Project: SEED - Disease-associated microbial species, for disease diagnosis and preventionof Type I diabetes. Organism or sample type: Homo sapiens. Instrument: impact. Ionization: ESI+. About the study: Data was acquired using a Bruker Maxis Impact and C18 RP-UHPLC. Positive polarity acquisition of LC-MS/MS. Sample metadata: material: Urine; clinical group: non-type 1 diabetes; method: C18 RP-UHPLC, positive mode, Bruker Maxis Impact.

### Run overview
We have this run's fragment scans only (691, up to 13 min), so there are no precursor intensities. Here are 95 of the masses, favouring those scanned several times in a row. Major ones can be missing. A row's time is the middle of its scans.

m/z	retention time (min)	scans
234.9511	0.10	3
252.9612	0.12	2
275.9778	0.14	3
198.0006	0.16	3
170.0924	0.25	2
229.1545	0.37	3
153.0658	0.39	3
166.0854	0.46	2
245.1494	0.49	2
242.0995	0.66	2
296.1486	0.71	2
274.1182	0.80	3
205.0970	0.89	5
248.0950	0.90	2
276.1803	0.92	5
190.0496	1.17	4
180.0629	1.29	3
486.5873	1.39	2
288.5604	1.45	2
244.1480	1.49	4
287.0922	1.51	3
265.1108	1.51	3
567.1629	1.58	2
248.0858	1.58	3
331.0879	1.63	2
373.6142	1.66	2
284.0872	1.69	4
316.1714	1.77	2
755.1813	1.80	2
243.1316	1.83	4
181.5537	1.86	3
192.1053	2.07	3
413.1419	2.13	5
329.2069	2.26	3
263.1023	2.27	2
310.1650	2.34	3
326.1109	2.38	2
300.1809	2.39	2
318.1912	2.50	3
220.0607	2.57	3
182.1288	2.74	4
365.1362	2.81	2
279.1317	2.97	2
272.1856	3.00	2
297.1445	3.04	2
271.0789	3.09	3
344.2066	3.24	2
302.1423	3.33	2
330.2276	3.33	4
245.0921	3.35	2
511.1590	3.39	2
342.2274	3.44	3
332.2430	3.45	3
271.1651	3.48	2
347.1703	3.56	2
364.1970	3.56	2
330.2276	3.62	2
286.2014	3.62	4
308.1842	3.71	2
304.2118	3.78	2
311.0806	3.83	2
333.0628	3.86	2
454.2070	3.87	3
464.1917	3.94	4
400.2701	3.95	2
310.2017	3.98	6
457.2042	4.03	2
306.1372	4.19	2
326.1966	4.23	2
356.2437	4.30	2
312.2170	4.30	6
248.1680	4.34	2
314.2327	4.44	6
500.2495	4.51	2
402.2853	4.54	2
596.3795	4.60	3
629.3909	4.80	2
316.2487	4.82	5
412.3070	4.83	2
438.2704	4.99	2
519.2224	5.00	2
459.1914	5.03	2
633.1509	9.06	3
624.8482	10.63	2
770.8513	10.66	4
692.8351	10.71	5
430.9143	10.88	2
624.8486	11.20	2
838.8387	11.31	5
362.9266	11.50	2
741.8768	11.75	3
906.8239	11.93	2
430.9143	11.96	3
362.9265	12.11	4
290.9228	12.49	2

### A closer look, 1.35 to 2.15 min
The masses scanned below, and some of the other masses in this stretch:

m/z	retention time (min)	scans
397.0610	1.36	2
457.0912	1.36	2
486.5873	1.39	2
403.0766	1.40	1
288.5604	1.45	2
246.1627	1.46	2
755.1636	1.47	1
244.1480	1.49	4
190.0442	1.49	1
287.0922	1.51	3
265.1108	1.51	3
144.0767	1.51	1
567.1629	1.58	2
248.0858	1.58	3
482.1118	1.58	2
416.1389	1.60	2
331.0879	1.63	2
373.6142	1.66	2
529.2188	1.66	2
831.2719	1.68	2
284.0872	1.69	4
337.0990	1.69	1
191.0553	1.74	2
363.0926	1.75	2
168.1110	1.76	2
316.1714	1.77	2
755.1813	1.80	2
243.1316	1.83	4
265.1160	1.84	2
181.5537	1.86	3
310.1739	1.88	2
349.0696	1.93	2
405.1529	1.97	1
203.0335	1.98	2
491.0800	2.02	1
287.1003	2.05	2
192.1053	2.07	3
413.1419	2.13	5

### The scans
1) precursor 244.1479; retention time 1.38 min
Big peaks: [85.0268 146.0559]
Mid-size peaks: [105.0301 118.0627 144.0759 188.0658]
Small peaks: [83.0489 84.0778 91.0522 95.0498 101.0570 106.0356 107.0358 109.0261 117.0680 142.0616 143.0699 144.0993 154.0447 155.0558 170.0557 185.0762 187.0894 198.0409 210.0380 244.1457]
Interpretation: No confident match or formula.

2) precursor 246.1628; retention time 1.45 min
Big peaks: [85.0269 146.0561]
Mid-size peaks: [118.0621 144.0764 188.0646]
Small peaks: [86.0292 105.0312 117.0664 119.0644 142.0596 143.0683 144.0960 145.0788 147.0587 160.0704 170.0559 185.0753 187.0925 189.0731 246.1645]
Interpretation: No confident match or formula.

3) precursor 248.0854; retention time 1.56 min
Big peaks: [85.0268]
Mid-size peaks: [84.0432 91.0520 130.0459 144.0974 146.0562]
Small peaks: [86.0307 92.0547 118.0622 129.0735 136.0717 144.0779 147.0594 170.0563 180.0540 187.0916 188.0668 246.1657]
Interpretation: Formula candidates: C12H14N3OS+, score 0.09.

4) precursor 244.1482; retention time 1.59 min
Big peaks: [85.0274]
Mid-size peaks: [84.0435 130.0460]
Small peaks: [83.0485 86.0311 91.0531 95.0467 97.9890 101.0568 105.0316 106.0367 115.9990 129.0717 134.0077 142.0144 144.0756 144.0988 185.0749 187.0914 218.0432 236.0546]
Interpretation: Fragments with one fitting formula: 84.0435 C4H6NO+. Formula candidates: C11H22N3OS+, score 0.10.

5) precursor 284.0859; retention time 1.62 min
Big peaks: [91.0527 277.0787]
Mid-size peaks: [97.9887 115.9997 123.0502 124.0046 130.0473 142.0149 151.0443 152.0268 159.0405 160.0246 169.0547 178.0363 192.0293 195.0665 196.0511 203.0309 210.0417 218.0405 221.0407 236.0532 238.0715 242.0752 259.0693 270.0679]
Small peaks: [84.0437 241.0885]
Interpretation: Mass differences fit C2H2O to 242.0752. Fragments with one fitting formula: 84.0437 C4H6NO+.

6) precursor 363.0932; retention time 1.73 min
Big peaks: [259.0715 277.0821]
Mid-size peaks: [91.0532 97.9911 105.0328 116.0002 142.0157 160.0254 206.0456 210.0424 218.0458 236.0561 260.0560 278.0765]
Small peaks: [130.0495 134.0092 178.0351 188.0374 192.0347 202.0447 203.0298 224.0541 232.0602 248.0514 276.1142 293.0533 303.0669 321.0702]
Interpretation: Fragments with one fitting formula: 130.0495 C5H8NO3+. Formula candidates: C15H15N4O7+, score 0.43.

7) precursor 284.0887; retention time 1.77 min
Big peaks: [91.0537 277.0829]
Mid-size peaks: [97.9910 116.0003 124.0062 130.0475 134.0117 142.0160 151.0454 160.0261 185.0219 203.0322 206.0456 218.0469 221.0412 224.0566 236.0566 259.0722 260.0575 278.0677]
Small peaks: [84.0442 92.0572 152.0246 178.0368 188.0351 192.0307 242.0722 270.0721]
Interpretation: Fragments with one fitting formula: 91.0537 C7H7+, 84.0442 C4H6NO+. Often a marker: 91.0537 (benzyl or tropylium); isomers are possible.

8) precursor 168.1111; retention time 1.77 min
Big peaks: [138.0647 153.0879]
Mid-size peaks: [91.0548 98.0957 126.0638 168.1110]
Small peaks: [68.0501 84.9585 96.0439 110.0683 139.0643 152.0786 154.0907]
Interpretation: Mass differences fit C3H6 to 126.0638. Fragments with one fitting formula: 98.0957 C6H12N+.

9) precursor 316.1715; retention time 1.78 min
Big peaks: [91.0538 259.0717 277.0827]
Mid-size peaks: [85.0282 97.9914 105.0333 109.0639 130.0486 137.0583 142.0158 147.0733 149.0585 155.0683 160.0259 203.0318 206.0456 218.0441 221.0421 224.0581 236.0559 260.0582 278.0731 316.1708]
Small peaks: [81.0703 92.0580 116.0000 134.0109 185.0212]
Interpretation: Fragments with one fitting formula: 91.0538 C7H7+, 85.0282 C4H5O2+, 81.0703 C6H9+. Often a marker: 91.0538 (benzyl or tropylium); isomers are possible.

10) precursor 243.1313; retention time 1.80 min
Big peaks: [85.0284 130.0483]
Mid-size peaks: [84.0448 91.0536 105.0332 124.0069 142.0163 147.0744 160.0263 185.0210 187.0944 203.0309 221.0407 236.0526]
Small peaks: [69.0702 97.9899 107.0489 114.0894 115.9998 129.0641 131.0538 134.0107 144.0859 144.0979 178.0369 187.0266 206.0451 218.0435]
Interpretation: Unknown.

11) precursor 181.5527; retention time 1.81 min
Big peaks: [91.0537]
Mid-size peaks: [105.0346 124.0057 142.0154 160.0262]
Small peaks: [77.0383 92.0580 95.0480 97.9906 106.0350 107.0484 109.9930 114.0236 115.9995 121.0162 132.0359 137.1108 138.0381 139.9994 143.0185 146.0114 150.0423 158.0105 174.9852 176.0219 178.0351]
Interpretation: Unknown.

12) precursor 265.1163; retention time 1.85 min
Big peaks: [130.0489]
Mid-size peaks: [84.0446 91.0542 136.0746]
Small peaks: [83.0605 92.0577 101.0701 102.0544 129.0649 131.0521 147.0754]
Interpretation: Mass differences fit C5H7NO3 to 136.0746. Tentative composition C11H18N2NaO4+. Another ion of the same compound would help confirm this.

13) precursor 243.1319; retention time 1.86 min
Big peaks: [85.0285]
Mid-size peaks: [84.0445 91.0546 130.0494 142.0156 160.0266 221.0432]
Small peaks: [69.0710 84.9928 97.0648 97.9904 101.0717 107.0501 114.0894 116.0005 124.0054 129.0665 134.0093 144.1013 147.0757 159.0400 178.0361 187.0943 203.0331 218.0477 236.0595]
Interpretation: C11H19N2O4+; most likely C11H18N2O4 as [M+H]+. No structure assigned. Class: Carboxylic acids and derivatives.
Structure candidates for C11H18N2O4 [M+H]+, most likely first:
  5-amino-2-(hex-2-enoylamino)-5-oxopentanoic acid, CCCC=CC(=O)NC(CCC(N)=O)C(=O)O (in silico) 0.11
  not listed 0.89

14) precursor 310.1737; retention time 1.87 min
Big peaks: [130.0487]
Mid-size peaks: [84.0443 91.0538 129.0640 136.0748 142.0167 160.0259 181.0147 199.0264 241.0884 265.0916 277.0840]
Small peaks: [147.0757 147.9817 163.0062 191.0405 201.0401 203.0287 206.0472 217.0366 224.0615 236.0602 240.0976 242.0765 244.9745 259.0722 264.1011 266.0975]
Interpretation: Fragments with one fitting formula: 147.0757 C5H11N2O3+, 91.0538 C7H7+, 84.0443 C4H6NO+. Often a marker: 91.0538 (benzyl or tropylium), 84.0443 (glutamate or glutamine fragment); isomers are possible.

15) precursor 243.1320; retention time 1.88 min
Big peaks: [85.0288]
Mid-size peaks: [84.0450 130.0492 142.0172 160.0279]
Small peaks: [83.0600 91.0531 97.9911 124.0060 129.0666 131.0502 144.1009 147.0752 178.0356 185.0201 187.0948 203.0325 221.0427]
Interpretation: Tentative composition C11H19N2O4+. Class: Carboxylic acids and derivatives.
Structure candidates for C11H18N2O4 [M+H]+, most likely first:
  5-amino-2-(hex-2-enoylamino)-5-oxopentanoic acid, CCCC=CC(=O)NC(CCC(N)=O)C(=O)O (in silico) 0.11
  not listed 0.89

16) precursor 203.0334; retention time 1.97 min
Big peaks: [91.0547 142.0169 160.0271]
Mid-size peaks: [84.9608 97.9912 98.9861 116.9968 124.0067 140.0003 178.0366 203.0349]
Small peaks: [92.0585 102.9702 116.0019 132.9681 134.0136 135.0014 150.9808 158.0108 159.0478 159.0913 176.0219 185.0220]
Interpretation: Tentative composition C11H7O4+. Some main peaks are unassigned, so the spectrum may be mixed.

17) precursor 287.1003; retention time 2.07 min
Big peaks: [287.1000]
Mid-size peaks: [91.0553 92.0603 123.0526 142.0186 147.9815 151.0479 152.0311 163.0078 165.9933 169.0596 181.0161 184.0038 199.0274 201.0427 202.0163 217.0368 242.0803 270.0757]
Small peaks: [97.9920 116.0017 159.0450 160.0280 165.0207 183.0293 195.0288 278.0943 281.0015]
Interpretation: Mass differences fit CH3NO to 242.0803. C13H16N2NaO4+; most likely C13H16N2O4 as [M+Na]+. No structure assigned. Class: Carboxylic acids and derivatives. This scan alone may not settle the call.
Structure candidates for C13H16N2O4 [M+Na]+, most likely first:
  Phenylacetylglutamine, NC(=O)CCC(NC(=O)Cc1ccccc1)C(=O)O 0.42
  not listed 0.58

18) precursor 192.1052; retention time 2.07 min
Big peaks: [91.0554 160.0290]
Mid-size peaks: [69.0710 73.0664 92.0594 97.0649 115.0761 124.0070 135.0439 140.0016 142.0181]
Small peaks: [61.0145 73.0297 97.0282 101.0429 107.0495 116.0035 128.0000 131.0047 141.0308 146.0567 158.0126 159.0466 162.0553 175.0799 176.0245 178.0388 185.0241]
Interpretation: The ion is C8H18NO2S+. This scan alone may not settle the call. Some main peaks are unassigned, so the spectrum may be mixed.

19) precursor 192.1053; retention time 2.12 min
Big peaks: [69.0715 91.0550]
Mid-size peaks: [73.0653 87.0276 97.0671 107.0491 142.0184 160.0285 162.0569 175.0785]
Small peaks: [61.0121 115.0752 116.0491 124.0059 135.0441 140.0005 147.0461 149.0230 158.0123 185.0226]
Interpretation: Mass differences fit NH3 to 175.0785. Tentative composition C8H18NO2S+. The call may need more than this one scan. Some main peaks are unassigned, so the spectrum may be mixed.

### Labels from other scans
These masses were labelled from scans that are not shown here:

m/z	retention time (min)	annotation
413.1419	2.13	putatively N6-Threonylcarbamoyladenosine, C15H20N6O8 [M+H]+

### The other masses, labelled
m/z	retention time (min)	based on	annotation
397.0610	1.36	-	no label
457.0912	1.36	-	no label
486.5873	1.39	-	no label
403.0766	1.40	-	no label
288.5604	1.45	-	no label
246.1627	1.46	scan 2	no label
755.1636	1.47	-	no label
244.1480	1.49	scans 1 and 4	no label
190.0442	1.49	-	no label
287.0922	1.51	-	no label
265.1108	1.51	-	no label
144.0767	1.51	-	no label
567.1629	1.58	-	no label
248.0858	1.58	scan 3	no label
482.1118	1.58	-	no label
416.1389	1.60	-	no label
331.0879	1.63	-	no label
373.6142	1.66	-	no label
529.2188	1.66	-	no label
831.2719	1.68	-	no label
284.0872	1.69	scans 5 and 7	no label
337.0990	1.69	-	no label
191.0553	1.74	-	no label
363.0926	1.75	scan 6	no label
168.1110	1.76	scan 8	no label
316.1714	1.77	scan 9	no label
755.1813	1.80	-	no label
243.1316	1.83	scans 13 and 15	probably C11H18N2O4 [M+H]+
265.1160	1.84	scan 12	tentatively C11H18N2NaO4+
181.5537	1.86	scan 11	no label
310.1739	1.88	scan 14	no label
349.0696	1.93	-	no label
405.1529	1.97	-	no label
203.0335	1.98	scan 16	tentatively C11H7O4+ (the spectrum may be mixed)
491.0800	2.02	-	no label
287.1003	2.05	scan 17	probably C13H16N2O4 [M+Na]+
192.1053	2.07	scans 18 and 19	probably C8H18NO2S+ (the spectrum may be mixed)